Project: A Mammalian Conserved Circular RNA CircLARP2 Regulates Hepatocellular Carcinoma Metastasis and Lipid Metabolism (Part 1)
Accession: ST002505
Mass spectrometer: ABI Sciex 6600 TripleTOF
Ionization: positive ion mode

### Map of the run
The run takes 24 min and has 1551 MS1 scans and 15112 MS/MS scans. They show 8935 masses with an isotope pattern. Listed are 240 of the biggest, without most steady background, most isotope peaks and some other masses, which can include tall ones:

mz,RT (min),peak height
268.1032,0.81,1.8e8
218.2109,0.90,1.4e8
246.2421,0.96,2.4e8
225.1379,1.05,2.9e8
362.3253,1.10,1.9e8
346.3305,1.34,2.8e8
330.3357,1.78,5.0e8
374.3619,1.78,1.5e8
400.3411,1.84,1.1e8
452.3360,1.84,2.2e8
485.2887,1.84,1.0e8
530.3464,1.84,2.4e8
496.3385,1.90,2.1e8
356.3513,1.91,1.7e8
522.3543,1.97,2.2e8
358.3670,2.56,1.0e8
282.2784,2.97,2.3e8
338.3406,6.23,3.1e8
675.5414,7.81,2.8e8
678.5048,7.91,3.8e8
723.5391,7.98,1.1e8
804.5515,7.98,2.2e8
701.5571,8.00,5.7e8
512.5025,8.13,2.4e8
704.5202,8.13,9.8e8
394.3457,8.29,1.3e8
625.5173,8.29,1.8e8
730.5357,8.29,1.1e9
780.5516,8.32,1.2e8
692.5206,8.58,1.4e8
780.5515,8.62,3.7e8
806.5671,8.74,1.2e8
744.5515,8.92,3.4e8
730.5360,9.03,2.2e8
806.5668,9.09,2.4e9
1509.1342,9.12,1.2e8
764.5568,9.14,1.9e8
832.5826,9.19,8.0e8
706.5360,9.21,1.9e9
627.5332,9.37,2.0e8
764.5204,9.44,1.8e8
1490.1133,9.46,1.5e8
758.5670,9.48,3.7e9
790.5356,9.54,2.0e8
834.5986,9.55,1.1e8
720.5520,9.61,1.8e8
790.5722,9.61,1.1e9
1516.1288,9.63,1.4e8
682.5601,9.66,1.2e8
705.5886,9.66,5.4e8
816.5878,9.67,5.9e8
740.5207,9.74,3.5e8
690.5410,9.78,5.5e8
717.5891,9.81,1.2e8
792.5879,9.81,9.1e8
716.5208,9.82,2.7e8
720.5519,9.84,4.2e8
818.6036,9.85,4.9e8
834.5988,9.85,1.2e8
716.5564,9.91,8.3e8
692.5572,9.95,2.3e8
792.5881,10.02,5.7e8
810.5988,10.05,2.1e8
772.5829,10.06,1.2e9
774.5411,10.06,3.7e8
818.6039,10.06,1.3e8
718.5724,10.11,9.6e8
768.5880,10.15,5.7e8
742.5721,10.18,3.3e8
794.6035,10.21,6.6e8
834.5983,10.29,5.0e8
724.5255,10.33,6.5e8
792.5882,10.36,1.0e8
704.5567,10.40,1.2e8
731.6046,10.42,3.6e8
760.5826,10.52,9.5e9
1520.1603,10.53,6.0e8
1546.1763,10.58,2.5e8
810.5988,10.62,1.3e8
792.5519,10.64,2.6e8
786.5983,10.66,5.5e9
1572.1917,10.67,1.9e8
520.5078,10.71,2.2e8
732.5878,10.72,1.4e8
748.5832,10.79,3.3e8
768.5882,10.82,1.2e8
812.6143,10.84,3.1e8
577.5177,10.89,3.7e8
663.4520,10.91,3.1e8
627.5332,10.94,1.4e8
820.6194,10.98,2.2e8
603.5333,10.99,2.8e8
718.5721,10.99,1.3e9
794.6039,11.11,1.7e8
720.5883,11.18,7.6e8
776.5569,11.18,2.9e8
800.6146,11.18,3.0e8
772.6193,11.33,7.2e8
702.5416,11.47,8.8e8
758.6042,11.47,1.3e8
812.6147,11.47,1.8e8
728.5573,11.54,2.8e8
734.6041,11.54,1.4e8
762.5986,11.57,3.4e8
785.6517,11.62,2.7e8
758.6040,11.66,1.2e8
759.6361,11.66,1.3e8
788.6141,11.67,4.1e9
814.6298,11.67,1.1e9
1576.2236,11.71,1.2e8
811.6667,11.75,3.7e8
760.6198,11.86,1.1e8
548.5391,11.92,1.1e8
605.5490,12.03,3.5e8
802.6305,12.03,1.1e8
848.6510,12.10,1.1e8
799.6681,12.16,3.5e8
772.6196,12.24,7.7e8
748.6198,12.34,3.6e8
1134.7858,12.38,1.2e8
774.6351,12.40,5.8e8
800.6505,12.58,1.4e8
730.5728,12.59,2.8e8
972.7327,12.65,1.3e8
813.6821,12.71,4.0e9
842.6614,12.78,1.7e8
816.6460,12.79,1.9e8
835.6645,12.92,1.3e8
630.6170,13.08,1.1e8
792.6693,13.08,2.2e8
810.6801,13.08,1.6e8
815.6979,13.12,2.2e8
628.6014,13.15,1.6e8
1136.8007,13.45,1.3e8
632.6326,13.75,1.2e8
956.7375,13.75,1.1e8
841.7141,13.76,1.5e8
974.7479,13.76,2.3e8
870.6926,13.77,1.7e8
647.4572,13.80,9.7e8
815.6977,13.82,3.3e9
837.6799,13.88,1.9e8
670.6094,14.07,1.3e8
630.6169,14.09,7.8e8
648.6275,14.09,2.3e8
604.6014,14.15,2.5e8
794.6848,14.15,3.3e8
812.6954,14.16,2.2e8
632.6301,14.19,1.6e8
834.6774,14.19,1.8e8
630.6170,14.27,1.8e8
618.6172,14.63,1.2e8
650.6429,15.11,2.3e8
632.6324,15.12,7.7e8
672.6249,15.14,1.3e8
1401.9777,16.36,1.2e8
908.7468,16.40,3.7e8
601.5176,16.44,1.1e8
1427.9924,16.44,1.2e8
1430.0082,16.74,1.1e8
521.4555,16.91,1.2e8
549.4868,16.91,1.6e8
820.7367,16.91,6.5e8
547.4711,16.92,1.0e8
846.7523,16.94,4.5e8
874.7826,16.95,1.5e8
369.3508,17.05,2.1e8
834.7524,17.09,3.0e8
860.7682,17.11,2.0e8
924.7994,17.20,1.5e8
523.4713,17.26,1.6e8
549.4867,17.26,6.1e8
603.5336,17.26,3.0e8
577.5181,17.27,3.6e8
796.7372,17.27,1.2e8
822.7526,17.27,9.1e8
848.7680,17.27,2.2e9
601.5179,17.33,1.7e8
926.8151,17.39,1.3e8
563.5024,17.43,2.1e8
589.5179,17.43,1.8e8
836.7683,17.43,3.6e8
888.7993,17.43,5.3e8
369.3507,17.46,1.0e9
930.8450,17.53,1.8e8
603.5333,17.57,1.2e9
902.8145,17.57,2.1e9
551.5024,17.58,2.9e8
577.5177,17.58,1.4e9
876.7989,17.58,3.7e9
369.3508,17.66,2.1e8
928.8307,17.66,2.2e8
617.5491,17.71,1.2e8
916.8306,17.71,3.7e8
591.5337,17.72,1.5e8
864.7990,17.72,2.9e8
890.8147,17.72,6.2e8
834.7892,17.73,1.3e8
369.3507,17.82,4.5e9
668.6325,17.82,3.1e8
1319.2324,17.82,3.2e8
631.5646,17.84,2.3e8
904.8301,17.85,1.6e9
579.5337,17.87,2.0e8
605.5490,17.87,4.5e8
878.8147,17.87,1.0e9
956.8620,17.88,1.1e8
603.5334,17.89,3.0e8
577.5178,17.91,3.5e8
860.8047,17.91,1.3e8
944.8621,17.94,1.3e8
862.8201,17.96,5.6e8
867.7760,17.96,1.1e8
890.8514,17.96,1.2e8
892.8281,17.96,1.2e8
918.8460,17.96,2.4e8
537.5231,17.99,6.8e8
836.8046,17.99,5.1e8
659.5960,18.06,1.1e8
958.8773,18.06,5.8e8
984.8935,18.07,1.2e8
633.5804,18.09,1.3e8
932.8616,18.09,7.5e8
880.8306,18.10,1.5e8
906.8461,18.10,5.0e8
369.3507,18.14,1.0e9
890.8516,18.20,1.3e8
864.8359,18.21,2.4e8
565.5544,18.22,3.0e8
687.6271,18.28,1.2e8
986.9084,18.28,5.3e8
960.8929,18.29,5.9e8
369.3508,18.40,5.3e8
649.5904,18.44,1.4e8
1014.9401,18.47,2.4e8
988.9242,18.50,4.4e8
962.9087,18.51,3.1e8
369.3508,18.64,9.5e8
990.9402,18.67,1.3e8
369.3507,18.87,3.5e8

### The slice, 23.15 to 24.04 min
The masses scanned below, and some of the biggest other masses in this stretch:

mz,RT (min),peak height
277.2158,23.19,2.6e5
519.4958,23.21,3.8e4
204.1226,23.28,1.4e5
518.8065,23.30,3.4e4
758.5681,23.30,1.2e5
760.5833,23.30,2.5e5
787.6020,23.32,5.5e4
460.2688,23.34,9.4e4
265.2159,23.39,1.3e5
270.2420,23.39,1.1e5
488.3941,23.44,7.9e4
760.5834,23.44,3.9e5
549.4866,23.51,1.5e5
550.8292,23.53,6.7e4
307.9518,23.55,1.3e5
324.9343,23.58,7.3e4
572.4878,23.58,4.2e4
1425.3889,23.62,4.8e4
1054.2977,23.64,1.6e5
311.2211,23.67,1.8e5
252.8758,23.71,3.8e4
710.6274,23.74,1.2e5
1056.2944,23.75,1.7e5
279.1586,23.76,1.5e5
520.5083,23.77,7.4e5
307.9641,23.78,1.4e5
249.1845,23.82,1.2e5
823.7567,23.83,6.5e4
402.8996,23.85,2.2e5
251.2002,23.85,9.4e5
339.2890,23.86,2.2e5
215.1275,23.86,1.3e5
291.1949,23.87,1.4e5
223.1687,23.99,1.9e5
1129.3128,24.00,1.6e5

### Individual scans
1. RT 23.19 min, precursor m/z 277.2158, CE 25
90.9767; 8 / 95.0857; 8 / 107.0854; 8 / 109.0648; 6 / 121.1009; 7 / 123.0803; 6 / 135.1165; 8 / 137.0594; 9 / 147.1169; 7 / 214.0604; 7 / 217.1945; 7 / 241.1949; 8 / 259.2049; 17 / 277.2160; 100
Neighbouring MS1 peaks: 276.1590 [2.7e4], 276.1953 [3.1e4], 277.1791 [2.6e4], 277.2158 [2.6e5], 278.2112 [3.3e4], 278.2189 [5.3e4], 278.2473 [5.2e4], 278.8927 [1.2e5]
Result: Composition C18H29O2+; not identified further. Confidence 1.00.
Peaks:
277.2160: C18H29O2+ (precursor)
259.2049: C18H27O+ (H2O lost)
241.1949: C18H25+ (2 H2O lost)
217.1945: C16H25+ (C2H4O2 lost)
147.1169: C11H15+
137.0594: C8H9O2+
135.1165: C10H15+
123.0803: C8H11O+
121.1009: C9H13+
109.0648: C7H9O+
107.0854: C8H11+
95.0857: C7H11+

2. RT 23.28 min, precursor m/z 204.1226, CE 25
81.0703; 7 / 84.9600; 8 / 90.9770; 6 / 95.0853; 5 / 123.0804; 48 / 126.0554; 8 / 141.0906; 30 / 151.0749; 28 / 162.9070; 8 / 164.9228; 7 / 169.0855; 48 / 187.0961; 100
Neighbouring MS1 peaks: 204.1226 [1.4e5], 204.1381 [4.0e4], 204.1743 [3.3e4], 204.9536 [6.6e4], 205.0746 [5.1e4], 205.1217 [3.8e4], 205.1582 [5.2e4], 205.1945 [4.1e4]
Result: C9H18NO4+; most likely C9H14O4 as [M+NH4]+. No structure assigned. Confidence 0.86.
Peaks:
187.0961: C9H15O4+ (NH3 lost)
169.0855: C9H13O3+ (H2O + NH3 lost)
151.0749: C9H11O2+ (2 H2O + NH3 lost)
141.0906: C8H13O2+ (CH5NO2 lost)
123.0804: C8H11O+
95.0853: C7H11+
81.0703: C6H9+

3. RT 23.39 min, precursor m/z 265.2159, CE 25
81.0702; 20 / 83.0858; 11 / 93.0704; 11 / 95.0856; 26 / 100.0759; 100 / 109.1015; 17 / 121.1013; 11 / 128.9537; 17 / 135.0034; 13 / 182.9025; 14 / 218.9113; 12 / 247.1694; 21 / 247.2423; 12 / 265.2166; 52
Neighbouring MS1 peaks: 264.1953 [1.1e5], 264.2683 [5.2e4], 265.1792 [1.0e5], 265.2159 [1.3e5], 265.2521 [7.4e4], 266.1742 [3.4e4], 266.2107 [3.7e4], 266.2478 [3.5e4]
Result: Best ion formula, uncertain: C17H29O2+. The spectrum may be mixed.

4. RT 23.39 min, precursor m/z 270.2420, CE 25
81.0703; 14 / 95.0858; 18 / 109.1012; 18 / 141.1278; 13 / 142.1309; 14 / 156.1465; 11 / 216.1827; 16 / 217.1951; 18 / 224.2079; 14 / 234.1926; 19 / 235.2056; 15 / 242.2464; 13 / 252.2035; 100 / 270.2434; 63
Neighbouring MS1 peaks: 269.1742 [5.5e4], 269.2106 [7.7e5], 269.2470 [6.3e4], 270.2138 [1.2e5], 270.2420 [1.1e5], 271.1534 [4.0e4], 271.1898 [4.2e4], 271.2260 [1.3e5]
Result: Best ion formula, uncertain: C16H32NO2+. The spectrum may be mixed.

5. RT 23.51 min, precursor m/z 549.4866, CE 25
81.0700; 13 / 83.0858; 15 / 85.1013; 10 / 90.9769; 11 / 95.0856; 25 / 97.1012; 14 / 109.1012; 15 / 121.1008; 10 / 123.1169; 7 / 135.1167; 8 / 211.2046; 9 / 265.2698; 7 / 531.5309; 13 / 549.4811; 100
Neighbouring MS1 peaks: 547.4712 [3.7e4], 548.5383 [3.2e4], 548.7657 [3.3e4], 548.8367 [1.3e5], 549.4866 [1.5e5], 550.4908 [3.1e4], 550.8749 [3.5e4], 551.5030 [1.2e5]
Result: Tentative formulas, best first: C35H65O4+, score 0.66. If C35H65O4+: assigned product ions: 135.1167 C10H15+, 123.1169 C9H15+, 121.1008 C9H13+, 109.1012 C8H13+, 97.1012 C7H13+, 95.0856 C7H11+, 85.1013 C6H13+, 83.0858 C6H11+, 81.0700 C6H9+. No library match.

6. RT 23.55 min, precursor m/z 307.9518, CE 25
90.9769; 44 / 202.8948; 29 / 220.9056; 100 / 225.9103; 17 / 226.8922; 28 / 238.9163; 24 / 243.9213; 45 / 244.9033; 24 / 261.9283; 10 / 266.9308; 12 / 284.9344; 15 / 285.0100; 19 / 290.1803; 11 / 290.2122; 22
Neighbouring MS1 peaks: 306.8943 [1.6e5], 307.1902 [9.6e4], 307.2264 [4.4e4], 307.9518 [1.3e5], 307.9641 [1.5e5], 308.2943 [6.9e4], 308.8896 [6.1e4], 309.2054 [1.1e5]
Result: Likely inorganic or metal-containing ion. Confidence 0.80. The spectrum may be mixed.

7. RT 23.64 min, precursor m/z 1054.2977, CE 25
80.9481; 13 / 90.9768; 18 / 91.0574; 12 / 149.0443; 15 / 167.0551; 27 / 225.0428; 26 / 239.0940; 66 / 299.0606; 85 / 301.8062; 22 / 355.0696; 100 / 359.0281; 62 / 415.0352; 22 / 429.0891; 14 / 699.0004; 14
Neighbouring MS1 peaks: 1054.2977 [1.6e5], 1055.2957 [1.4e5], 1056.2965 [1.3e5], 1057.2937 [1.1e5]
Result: Likely siloxane background ion. Confidence 0.95.

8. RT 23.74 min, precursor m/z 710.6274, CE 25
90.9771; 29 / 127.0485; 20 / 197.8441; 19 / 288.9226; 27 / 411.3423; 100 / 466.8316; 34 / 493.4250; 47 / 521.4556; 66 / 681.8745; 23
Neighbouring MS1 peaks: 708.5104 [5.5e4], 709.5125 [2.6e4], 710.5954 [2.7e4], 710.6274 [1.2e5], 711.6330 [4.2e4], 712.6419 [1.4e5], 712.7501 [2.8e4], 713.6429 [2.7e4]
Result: Best ion formula, uncertain: C43H84NO6+. A better scan would help confirm this. Some main peaks are unassigned, so the spectrum may be mixed.

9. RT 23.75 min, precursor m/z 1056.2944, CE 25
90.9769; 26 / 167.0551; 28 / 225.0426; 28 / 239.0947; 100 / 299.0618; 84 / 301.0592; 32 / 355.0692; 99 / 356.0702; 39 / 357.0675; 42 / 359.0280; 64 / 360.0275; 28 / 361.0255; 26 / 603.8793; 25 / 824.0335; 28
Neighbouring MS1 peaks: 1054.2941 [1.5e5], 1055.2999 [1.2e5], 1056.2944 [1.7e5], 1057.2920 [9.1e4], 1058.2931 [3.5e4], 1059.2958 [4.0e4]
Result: Likely siloxane background ion. Confidence 0.95.

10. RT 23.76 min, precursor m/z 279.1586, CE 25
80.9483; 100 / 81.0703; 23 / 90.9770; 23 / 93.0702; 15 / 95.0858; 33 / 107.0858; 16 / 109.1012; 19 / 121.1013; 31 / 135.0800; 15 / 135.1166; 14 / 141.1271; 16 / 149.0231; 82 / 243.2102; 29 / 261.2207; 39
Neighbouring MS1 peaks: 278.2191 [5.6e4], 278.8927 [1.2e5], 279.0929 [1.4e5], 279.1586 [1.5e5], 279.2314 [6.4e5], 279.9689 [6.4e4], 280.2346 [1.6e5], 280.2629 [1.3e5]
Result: Best ion formula, uncertain: C16H23O4+. Confidence 0.80. The spectrum may be mixed.
Peaks:
149.0231: C8H5O3+
141.1271: C9H17O+
135.1166: C10H15+
135.0800: C9H11O+
121.1013: C9H13+
109.1012: C8H13+
107.0858: C8H11+
95.0858: C7H11+
93.0702: C7H9+
81.0703: C6H9+

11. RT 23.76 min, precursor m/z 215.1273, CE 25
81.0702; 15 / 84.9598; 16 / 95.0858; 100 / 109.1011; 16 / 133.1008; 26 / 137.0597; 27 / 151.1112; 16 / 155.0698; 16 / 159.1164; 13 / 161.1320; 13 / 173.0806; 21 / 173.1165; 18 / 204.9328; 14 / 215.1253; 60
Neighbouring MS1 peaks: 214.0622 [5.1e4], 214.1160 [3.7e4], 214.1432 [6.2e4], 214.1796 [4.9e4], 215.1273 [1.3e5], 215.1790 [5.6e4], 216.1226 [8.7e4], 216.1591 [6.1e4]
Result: C11H19O4+; most likely C11H18O4 as [M+H]+. No structure assigned. Confidence 0.96.
Peaks:
173.1165: C9H17O3+ (C2H2O lost)
173.0806: C8H13O4+ (C3H6 lost)
155.0698: C8H11O3+ (C3H8O lost)
151.1112: C10H15O+ (CH2O2 + H2O lost)
137.0597: C8H9O2+
133.1008: C10H13+
109.1011: C8H13+
95.0858: C7H11+
81.0702: C6H9+

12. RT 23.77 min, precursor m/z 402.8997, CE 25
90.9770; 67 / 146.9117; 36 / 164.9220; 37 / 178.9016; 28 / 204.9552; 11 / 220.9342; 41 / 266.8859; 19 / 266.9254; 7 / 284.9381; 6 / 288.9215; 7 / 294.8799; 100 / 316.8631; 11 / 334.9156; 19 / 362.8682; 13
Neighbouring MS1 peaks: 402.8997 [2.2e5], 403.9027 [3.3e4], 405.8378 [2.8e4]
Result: Likely inorganic or metal-containing ion. Confidence 0.80.

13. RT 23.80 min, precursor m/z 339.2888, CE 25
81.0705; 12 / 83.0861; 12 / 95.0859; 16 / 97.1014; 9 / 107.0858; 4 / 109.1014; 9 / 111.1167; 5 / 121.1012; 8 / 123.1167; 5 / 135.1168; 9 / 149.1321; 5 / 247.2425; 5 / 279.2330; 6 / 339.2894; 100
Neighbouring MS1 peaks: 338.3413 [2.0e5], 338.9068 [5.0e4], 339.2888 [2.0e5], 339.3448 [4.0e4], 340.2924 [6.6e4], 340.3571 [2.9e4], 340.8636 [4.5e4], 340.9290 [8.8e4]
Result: C21H39O3+; most likely C21H40O4 as [M+H-H2O]+. No structure assigned. Confidence 0.94.
Peaks:
339.2894: C21H39O3+ (precursor)
279.2330: C18H31O2+ (C3H8O lost)
247.2425: C18H31+ (C3H8O3 lost)
149.1321: C11H17+
135.1168: C10H15+
123.1167: C9H15+
121.1012: C9H13+
111.1167: C8H15+
109.1014: C8H13+
107.0858: C8H11+
97.1014: C7H13+
95.0859: C7H11+
83.0861: C6H11+
81.0705: C6H9+

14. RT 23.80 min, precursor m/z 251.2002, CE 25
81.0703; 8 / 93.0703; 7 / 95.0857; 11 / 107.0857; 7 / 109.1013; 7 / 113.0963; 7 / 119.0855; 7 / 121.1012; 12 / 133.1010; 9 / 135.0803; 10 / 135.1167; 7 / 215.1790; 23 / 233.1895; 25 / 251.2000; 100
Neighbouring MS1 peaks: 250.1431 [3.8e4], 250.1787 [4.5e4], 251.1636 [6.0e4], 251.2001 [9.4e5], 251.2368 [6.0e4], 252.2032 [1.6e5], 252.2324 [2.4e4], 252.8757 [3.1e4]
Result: Composition C16H27O2+; not identified further. Confidence 1.00.
Peaks:
251.2000: C16H27O2+ (precursor)
233.1895: C16H25O+ (H2O lost)
215.1790: C16H23+ (2 H2O lost)
135.1167: C10H15+
135.0803: C9H11O+
133.1010: C10H13+
121.1012: C9H13+
119.0855: C9H11+
113.0963: C7H13O+
109.1013: C8H13+
107.0857: C8H11+
95.0857: C7H11+
93.0703: C7H9+
81.0703: C6H9+

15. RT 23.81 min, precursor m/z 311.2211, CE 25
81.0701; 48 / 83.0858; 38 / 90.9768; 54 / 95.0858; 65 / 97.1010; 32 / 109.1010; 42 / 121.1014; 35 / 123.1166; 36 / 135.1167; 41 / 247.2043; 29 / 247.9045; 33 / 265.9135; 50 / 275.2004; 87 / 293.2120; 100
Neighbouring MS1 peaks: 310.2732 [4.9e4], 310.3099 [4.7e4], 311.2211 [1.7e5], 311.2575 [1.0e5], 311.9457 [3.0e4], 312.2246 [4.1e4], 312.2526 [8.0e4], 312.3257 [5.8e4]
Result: Composition C18H31O4+; not identified further. Confidence 0.98.
Peaks:
293.2120: C18H29O3+ (H2O lost)
275.2004: C18H27O2+ (2 H2O lost)
135.1167: C10H15+
123.1166: C9H15+
121.1014: C9H13+
109.1010: C8H13+
97.1010: C7H13+
95.0858: C7H11+
83.0858: C6H11+
81.0701: C6H9+

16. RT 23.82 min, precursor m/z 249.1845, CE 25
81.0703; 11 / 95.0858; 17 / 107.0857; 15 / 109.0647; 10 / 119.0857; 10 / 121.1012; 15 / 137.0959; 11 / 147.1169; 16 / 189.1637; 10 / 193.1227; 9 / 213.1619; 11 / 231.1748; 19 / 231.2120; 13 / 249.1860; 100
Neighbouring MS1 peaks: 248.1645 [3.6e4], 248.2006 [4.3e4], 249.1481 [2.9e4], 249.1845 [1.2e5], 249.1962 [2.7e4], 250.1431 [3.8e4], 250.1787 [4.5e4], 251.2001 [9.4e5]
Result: Composition C16H25O2+; not identified further. Confidence 1.00.
Peaks:
249.1860: C16H25O2+ (precursor)
231.1748: C16H23O+ (H2O lost)
193.1227: C12H17O2+ (C4H8 lost)
189.1637: C14H21+ (C2H4O2 lost)
147.1169: C11H15+
137.0959: C9H13O+
121.1012: C9H13+
119.0857: C9H11+
109.0647: C7H9O+
107.0857: C8H11+
95.0858: C7H11+
81.0703: C6H9+

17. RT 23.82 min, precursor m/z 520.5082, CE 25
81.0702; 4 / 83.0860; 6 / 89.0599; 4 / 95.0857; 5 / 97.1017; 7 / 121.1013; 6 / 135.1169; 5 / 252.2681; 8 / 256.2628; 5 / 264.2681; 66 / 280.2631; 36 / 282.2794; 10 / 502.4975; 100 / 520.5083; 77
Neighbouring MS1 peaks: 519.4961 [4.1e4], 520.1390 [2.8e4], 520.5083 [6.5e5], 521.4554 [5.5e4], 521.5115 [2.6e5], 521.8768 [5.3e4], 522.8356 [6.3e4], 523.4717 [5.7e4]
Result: [M+H-H2O]+ of Cer 18:1;O2/16:0, C34H67NO3 (rule-based lipid annotation). Double-bond positions are not determined.
Peaks:
520.5083: C34H66NO2+ (precursor)
502.4975: C34H64NO+ (H2O lost)
282.2794: C18H36NO+
280.2631: C18H34NO+
264.2681: C18H34N+
256.2628: C16H34NO+
252.2681: C17H34N+
135.1169: C10H15+
121.1013: C9H13+
97.1017: C7H13+
95.0857: C7H11+
83.0860: C6H11+
81.0702: C6H9+

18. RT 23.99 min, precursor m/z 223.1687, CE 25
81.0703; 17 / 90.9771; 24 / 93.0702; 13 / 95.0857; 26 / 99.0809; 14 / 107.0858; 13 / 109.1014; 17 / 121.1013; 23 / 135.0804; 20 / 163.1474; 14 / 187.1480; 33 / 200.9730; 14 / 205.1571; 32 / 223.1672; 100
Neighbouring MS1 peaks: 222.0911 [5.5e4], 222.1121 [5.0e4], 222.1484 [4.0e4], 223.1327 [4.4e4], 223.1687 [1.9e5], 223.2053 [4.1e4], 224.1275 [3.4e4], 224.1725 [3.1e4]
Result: Mass differences fit 2 H2O to 187.1480, C2H4O2 to 163.1474. Low-mass fragments fit 135.0804 C9H11O+, 121.1013 C9H13+, 109.1014 C8H13+, 107.0858 C8H11+, 99.0809 C6H11O+, 95.0857 C7H11+, 93.0702 C7H9+, 81.0703 C6H9+. No confident formula. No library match.

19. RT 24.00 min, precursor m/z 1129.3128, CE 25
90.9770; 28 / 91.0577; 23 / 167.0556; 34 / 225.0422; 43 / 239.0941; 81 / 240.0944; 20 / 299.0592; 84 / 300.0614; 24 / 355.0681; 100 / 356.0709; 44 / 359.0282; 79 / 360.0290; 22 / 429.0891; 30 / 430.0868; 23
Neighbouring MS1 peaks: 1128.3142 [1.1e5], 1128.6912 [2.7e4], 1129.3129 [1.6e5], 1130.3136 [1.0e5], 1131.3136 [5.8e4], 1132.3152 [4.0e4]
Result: Likely siloxane background ion. Confidence 0.95.

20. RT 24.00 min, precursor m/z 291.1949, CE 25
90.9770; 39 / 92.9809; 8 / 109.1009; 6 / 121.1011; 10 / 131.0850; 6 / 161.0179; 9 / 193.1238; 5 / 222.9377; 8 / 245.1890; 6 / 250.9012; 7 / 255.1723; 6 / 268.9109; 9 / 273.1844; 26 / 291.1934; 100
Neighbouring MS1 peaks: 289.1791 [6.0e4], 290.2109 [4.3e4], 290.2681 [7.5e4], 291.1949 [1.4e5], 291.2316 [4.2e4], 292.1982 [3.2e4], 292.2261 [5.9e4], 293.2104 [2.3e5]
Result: Mass differences fit H2O to 273.1844, CH2O2 to 245.1890. Low-mass fragments fit 121.1011 C9H13+, 109.1009 C8H13+. No confident formula. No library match.

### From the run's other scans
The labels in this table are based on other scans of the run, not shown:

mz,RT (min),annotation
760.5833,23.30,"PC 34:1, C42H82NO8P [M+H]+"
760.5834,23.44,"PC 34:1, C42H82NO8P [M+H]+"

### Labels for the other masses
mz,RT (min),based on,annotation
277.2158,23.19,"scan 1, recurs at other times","C18H29O2+ (perhaps background, or a peak's tail)"
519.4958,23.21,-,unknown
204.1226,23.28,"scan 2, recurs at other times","probably C9H14O4 [M+NH4]+ (perhaps background, or a peak's tail)"
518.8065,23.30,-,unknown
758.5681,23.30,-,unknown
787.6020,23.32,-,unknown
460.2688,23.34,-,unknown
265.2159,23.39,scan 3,tentatively C17H29O2+ (the spectrum may be mixed)
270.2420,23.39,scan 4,tentatively C16H32NO2+ (the spectrum may be mixed)
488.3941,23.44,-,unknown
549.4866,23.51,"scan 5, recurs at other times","unknown (perhaps background, or a peak's tail)"
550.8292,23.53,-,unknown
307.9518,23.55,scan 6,probably an inorganic or metal-containing ion
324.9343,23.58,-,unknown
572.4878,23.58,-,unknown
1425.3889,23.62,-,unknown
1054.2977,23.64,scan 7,probably a siloxane background ion
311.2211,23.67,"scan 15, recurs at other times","C18H31O4+ (perhaps background, or a peak's tail)"
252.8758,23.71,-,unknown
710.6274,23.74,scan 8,tentatively C43H84NO6+ (the spectrum may be mixed)
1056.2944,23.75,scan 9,probably a siloxane background ion
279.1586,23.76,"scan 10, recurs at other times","tentatively C16H23O4+ (the spectrum may be mixed) (perhaps background, or a peak's tail)"
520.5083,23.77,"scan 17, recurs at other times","Cer 18:1;O2/16:0, C34H67NO3 [M+H-H2O]+ (perhaps background, or a peak's tail)"
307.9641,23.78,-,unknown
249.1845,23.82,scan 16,C16H25O2+
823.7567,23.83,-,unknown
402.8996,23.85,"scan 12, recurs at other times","probably an inorganic or metal-containing ion (perhaps background, or a peak's tail)"
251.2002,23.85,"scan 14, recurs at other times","C16H27O2+ (perhaps background, or a peak's tail)"
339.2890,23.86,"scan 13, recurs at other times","probably C21H40O4 [M+H-H2O]+ (perhaps background, or a peak's tail)"
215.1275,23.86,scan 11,probably C11H18O4 [M+H]+
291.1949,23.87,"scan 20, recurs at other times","unknown (perhaps background, or a peak's tail)"
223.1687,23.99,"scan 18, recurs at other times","unknown (perhaps background, or a peak's tail)"
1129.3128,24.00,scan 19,probably a siloxane background ion